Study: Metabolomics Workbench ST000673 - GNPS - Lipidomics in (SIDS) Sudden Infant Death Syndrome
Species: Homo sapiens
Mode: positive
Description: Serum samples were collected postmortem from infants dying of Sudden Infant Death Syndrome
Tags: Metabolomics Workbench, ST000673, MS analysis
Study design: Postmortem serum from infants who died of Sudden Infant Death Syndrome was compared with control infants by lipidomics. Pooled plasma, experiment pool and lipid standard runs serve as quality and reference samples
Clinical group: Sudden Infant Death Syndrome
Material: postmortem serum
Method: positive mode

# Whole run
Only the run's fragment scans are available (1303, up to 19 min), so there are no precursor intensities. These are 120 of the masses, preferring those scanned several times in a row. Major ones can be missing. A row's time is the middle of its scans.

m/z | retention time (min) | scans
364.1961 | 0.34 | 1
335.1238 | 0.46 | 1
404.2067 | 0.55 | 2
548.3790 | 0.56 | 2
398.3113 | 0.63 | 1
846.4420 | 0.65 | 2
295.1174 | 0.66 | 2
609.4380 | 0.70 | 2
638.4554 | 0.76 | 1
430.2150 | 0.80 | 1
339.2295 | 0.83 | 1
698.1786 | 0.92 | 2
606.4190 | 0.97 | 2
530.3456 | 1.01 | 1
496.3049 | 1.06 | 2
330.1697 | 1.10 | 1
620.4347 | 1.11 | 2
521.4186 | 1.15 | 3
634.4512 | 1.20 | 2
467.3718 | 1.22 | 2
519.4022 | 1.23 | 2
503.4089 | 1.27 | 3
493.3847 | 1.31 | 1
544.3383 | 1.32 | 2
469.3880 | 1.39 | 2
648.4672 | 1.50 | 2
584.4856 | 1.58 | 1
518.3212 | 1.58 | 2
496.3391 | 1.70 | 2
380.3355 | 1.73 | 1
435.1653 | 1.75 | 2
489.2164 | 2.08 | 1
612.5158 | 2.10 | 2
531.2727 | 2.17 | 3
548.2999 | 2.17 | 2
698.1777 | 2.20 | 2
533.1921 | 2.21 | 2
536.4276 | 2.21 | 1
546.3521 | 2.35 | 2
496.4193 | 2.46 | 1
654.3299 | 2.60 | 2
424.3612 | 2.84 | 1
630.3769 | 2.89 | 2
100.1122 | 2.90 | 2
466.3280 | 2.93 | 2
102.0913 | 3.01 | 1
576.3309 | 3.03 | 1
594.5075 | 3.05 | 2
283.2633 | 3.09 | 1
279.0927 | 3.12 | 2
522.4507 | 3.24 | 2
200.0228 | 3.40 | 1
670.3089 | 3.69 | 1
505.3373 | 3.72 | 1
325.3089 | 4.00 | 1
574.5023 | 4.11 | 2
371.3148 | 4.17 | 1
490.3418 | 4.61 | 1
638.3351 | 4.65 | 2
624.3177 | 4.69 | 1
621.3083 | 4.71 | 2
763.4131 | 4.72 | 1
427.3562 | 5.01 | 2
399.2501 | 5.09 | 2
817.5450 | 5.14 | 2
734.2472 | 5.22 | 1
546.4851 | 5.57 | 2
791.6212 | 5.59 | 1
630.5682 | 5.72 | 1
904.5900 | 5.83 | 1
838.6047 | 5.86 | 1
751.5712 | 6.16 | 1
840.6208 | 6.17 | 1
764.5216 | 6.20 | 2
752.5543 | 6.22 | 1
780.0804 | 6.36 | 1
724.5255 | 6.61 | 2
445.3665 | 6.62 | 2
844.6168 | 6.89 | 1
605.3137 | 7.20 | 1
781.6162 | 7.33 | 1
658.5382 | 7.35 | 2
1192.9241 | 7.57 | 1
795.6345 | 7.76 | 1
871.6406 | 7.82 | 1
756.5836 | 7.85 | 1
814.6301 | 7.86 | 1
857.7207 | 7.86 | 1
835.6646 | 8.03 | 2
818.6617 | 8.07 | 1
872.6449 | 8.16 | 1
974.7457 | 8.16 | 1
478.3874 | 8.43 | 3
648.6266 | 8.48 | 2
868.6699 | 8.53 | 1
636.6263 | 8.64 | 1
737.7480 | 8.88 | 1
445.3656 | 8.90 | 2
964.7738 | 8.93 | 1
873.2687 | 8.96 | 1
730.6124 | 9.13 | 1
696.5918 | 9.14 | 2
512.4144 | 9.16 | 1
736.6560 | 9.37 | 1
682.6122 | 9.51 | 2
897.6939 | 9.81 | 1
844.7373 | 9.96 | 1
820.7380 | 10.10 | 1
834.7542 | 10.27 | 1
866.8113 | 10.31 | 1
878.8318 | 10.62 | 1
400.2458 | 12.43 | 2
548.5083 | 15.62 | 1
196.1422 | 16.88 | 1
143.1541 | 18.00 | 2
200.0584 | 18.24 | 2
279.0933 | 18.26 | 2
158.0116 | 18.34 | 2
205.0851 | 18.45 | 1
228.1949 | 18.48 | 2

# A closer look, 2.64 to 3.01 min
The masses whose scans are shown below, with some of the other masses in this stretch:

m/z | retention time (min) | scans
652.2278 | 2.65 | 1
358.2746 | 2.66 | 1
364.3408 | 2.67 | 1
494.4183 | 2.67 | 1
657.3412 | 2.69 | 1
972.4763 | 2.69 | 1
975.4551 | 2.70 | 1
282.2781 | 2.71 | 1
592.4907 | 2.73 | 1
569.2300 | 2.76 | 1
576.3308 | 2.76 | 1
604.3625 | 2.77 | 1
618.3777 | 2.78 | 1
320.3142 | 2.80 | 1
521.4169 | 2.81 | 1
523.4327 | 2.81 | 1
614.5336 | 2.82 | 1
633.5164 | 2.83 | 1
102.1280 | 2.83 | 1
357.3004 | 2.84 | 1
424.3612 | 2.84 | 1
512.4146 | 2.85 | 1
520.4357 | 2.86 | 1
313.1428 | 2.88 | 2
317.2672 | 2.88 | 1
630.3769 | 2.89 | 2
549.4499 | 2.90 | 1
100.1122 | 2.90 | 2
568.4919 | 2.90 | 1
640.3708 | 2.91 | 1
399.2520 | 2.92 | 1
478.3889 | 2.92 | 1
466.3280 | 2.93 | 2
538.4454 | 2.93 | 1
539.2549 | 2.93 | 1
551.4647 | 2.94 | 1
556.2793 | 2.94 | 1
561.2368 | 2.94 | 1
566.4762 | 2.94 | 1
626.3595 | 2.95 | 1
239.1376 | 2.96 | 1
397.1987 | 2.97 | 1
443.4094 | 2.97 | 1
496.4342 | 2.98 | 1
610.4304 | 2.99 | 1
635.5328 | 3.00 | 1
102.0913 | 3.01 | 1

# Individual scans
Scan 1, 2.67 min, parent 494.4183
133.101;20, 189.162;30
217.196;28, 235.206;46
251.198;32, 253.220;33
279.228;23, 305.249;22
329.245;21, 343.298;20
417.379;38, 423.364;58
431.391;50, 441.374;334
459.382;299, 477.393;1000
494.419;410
C30H56NO4+ fits the precursor's mass; [M+NH4]+ of C30H52O4. Structure not assigned.
Assigned peaks:
  m/z 235.206 C16H27O+
  m/z 423.364 C30H47O+
  m/z 431.391 C29H51O2+ (loss of CH5NO2)
  m/z 441.374 C30H49O2+ (loss of 2 H2O + NH3)
  m/z 459.382 C30H51O3+ (loss of H2O + NH3)
  m/z 477.393 C30H53O4+ (loss of NH3)
  m/z 494.419 C30H56NO4+ (precursor)

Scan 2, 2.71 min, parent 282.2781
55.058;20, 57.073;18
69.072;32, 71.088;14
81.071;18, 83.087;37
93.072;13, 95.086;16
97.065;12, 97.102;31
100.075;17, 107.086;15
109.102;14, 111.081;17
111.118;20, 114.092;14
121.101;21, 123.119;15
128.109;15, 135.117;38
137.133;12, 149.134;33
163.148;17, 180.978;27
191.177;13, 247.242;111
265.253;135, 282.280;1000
C18H36NO+; most likely C18H35NO as [M+H]+. No structure assigned. Confidence 0.90. Class: Fatty Acyls.
Assigned peaks:
  m/z 95.086 C7H11+
  m/z 97.065 C6H9O+
  m/z 97.102 C7H13+
  m/z 100.075 C5H10NO+
  m/z 107.086 C8H11+
  m/z 111.081 C7H11O+
  m/z 114.092 C6H12NO+
  m/z 121.101 C9H13+
  m/z 135.117 C10H15+
  m/z 137.133 C10H17+
  m/z 247.242 C18H31+ (loss of H2O + NH3)
  m/z 265.253 C18H33O+ (loss of NH3)
  m/z 282.280 C18H36NO+ (precursor)

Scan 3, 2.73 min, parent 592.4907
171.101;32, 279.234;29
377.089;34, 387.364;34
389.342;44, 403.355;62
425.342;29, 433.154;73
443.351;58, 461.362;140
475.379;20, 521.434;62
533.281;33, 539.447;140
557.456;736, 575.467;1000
C36H66NO5+; most likely C36H62O5 as [M+NH4]+. No structure assigned. Confidence 0.92.
Assigned peaks:
  m/z 389.342 C26H45O2+
  m/z 461.362 C29H49O4+
  m/z 521.434 C36H57O2+
  m/z 539.447 C36H59O3+ (loss of 2 H2O + NH3)
  m/z 557.456 C36H61O4+ (loss of H2O + NH3)
  m/z 575.467 C36H63O5+ (loss of NH3)

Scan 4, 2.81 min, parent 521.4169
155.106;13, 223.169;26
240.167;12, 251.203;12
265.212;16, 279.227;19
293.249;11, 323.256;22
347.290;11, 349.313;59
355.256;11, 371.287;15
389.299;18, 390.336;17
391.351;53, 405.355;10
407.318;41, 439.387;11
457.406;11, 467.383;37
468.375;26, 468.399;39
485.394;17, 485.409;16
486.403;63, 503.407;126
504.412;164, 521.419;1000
Best ion formula, uncertain: C32H57O5+. A better scan would help confirm this.

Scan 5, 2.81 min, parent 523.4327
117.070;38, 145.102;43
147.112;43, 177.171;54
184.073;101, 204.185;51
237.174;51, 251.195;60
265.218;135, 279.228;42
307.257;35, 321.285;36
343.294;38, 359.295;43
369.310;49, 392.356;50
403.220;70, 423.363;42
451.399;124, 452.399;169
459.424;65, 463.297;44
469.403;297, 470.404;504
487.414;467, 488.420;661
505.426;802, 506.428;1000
Best ion formula, uncertain: C32H59O5+. A better scan would help confirm this. Confidence 0.68.
Assigned peaks:
  m/z 145.102 C11H13+
  m/z 423.363 C30H47O+
  m/z 452.399 C32H52O+•
  m/z 469.403 C32H53O2+ (loss of 3 H2O)
  m/z 487.414 C32H55O3+ (loss of 2 H2O)
  m/z 488.420 C32H56O3+•
  m/z 505.426 C32H57O4+ (loss of H2O)

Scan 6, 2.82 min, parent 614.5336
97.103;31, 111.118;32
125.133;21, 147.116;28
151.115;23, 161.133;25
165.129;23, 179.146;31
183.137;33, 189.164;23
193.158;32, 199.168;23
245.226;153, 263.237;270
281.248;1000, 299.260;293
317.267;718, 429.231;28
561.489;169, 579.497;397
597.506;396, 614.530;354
C36H72NO6+; most likely C36H68O6 as [M+NH4]+. No structure assigned. Confidence 0.90.
Assigned peaks:
  m/z 245.226 C18H29+
  m/z 263.237 C18H31O+
  m/z 281.248 C18H33O2+
  m/z 299.260 C18H35O3+
  m/z 561.489 C36H65O4+ (loss of 2 H2O + NH3)
  m/z 579.497 C36H67O5+ (loss of H2O + NH3)
  m/z 597.506 C36H69O6+ (loss of NH3)
  m/z 614.530 C36H72NO6+ (precursor)

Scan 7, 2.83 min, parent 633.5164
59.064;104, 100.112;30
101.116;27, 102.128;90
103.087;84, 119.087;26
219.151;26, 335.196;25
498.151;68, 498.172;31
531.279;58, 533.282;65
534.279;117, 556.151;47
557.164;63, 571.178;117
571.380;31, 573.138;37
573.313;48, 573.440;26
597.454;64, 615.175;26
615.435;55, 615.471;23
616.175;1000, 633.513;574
Fragments with one fitting formula: 103.087 C4H11N2O+, 102.128 C6H16N+.

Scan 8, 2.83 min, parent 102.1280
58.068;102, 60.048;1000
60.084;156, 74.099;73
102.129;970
Best ion formula, uncertain: C6H16N+.

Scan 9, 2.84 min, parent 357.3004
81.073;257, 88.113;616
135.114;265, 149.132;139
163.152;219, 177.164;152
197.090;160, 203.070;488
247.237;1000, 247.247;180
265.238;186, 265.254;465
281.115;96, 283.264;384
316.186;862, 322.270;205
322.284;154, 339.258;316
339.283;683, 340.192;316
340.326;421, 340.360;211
Best ion formula, uncertain: C21H41O4+.

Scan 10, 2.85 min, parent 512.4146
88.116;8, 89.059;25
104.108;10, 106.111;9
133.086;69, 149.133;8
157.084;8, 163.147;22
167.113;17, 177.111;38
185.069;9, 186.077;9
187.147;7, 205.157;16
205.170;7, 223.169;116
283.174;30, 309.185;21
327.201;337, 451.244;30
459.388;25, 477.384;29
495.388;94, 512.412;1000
Precursor loses NH3 to 495.388. Fragments with one fitting formula: 163.147 C12H19+.

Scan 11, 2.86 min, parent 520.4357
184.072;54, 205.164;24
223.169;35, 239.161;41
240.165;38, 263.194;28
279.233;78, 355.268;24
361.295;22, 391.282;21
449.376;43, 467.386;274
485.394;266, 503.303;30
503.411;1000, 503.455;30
Precursor loses NH3 to 503.411. Candidate ion formulas, none certain: C32H58NO4+ 0.81. The first would be C32H54O4 as [M+NH4]+. Assuming C32H58NO4+: assigned ions: 503.411 C32H55O4+, 449.376 C32H49O+, 279.233 C18H31O2+.

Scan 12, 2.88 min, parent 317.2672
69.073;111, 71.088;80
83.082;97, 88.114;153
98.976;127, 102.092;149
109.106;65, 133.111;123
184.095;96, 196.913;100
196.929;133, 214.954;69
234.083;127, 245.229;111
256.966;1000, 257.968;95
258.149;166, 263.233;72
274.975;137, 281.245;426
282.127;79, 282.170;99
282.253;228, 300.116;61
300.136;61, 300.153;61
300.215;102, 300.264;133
Best ion formula, uncertain: C18H37O4+. A better scan would help confirm this.

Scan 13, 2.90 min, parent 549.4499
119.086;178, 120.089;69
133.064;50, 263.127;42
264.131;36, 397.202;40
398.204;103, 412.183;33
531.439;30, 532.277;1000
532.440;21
Best ion formula, uncertain: C34H61O5+. This ion alone may not settle the call. Some main peaks are unassigned, so the spectrum may be mixed.

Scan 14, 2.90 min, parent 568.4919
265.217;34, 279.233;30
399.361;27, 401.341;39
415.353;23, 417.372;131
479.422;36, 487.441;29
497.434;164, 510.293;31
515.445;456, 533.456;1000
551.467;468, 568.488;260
Best ion formula, uncertain: C34H66NO5+. Confidence 0.58.
Assigned peaks:
  m/z 497.434 C34H57O2+
  m/z 515.445 C34H59O3+ (loss of 2 H2O + NH3)
  m/z 533.456 C34H61O4+ (loss of H2O + NH3)
  m/z 551.467 C34H63O5+ (loss of NH3)
  m/z 568.488 C34H66NO5+ (precursor)

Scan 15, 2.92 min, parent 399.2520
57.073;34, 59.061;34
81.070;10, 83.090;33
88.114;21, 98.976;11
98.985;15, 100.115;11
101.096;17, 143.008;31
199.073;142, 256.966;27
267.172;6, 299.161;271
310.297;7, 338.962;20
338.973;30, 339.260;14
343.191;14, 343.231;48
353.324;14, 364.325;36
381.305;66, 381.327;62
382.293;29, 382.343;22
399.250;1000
[M+H]+ of C18H39O7P; a weak lead is Tri(butoxyethyl)phosphate, CCCCOCCOP(=O)(OCCOCCCC)OCCOCCCC or something close to it. Confidence 0.69. Class: Organic phosphoric acids and derivatives. A better scan would help confirm this.
Assigned peaks:
  m/z 98.985 H4O4P+
  m/z 101.096 C6H13O+
  m/z 199.073 C6H16O5P+
  m/z 299.161 C12H28O6P+
  m/z 399.250 C18H40O7P+ (precursor)
Structure candidates for C18H39O7P [M+H]+, most likely first:
  Tri(butoxyethyl)phosphate, CCCCOCCOP(=O)(OCCOCCCC)OCCOCCCC (39%)
  tris[1-(2-methylpropoxy)ethyl] phosphate, CC(C)COC(C)OP(=O)(OC(C)OCC(C)C)OC(C)OCC(C)C (4%)
  none of these (57%)

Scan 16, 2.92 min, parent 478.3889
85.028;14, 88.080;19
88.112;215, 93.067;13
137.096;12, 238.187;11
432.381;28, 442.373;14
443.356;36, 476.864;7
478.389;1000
The ion is C29H52NO4+. A better scan would help confirm this. Confidence 0.95.
Assigned peaks:
  m/z 85.028 C4H5O2+
  m/z 88.112 C5H14N+
  m/z 137.096 C9H13O+
  m/z 478.389 C29H52NO4+ (precursor)

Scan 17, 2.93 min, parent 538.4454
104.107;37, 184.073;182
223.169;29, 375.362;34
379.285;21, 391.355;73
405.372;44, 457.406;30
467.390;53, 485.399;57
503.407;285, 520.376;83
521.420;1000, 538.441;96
Best ion formula, uncertain: C32H60NO5+. This ion alone may not settle the call. Confidence 0.76.
Assigned peaks:
  m/z 391.355 C26H47O2+
  m/z 405.372 C27H49O2+
  m/z 467.390 C32H51O2+
  m/z 485.399 C32H53O3+ (loss of 2 H2O + NH3)
  m/z 521.420 C32H57O5+ (loss of NH3)
  m/z 538.441 C32H60NO5+ (precursor)

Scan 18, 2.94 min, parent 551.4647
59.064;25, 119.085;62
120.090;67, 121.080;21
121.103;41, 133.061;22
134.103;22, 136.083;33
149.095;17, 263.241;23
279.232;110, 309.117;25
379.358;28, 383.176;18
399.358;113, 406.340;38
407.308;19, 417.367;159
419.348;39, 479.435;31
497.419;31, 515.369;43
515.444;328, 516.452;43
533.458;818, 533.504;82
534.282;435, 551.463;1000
Precursor loses 2 H2O to 515.444. Fragments with one fitting formula: 119.085 C9H11+.

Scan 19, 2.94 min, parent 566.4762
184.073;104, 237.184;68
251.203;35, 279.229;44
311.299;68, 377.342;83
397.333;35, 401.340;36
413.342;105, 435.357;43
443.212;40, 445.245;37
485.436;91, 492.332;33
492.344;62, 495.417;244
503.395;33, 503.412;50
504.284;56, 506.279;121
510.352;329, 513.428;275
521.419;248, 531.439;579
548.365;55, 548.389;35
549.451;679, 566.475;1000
Best ion formula, uncertain: C34H64NO5+. Confidence 0.79.
Assigned peaks:
  m/z 377.342 C25H45O2+
  m/z 397.333 C24H45O4+
  m/z 485.436 C33H57O2+
  m/z 503.412 C32H55O4+
  m/z 513.428 C34H57O3+ (loss of 2 H2O + NH3)
  m/z 521.419 C32H57O5+ (loss of C2H7N)
  m/z 531.439 C34H59O4+ (loss of H2O + NH3)
  m/z 549.451 C34H61O5+ (loss of NH3)
  m/z 566.475 C34H64NO5+ (precursor)

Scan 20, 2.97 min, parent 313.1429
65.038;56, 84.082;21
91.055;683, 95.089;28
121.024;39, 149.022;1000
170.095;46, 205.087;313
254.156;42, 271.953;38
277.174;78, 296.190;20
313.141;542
Fragments with one fitting formula: 91.055 C7H7+, 65.038 C5H5+. Often a marker: 91.055 (benzyl or tropylium); isomers are possible.

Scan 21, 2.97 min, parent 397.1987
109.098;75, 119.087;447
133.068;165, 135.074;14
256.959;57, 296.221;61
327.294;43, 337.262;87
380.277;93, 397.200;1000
Best ion formula, uncertain: C24H29O5+. A better scan would help confirm this.

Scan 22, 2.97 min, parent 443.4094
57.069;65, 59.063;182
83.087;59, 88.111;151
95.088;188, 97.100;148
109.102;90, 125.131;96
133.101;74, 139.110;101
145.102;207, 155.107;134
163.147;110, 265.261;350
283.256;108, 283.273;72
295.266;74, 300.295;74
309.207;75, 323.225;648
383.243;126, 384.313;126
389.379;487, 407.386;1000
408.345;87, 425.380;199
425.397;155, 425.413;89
Best ion formula, uncertain: C27H55O4+.

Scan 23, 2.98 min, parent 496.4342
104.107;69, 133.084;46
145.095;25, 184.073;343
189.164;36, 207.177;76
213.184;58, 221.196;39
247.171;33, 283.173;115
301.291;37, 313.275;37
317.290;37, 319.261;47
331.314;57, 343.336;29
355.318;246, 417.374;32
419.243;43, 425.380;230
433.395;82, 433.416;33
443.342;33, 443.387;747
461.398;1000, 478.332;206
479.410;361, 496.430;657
Precursor loses NH3 to 479.410, H2O + NH3 to 461.398. Candidate ion formulas, none certain: C30H58NO4+ 0.92. Assuming C30H58NO4+: assigned product ions: 479.410 C30H55O4+, 461.398 C30H53O3+, 443.387 C30H51O2+, 425.380 C30H49O+, 213.184 C13H25O2+.

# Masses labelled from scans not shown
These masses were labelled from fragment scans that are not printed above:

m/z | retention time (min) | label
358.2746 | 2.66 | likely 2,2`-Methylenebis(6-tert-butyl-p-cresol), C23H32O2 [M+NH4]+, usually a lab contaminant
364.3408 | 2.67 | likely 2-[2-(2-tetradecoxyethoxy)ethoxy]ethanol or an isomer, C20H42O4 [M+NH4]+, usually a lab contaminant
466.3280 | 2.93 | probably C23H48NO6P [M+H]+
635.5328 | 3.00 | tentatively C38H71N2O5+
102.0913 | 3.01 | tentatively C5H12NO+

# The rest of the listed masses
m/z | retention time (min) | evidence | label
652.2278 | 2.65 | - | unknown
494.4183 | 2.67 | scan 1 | probably C30H52O4 [M+NH4]+
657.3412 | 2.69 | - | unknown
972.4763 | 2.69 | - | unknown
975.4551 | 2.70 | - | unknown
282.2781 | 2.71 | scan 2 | probably C18H35NO [M+H]+
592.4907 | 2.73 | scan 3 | probably C36H62O5 [M+NH4]+
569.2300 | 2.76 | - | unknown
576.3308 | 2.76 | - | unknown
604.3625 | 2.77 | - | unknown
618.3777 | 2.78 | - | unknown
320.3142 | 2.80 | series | likely a PEG-type polymer or detergent, one of a series with steps of C2H4O
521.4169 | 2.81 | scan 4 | tentatively C32H57O5+
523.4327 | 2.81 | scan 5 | tentatively C32H59O5+
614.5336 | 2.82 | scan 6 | probably C36H68O6 [M+NH4]+
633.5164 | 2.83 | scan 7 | unknown
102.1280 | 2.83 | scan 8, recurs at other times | tentatively C6H16N+ (perhaps background, or a peak's tail)
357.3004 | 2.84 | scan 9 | tentatively C21H41O4+
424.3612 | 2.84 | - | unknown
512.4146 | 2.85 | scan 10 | unknown
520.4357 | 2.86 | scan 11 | unknown
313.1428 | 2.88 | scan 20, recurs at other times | unknown (perhaps background, or a peak's tail)
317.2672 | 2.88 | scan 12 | tentatively C18H37O4+
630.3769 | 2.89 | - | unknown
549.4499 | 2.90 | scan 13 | tentatively C34H61O5+ (the spectrum may be mixed)
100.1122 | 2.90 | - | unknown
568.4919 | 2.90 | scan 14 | tentatively C34H66NO5+
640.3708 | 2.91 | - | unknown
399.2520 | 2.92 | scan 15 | tentatively Tri(butoxyethyl)phosphate or an isomer, C18H39O7P [M+H]+, usually a lab contaminant
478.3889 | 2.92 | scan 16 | probably C29H52NO4+
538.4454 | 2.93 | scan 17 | tentatively C32H60NO5+
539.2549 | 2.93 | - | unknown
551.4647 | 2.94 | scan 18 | unknown
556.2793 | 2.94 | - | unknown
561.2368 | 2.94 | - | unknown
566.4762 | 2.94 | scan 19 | tentatively C34H64NO5+
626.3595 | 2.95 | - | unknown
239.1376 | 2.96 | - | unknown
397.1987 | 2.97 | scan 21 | tentatively C24H29O5+
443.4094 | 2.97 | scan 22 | tentatively C27H55O4+
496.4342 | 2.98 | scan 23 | unknown
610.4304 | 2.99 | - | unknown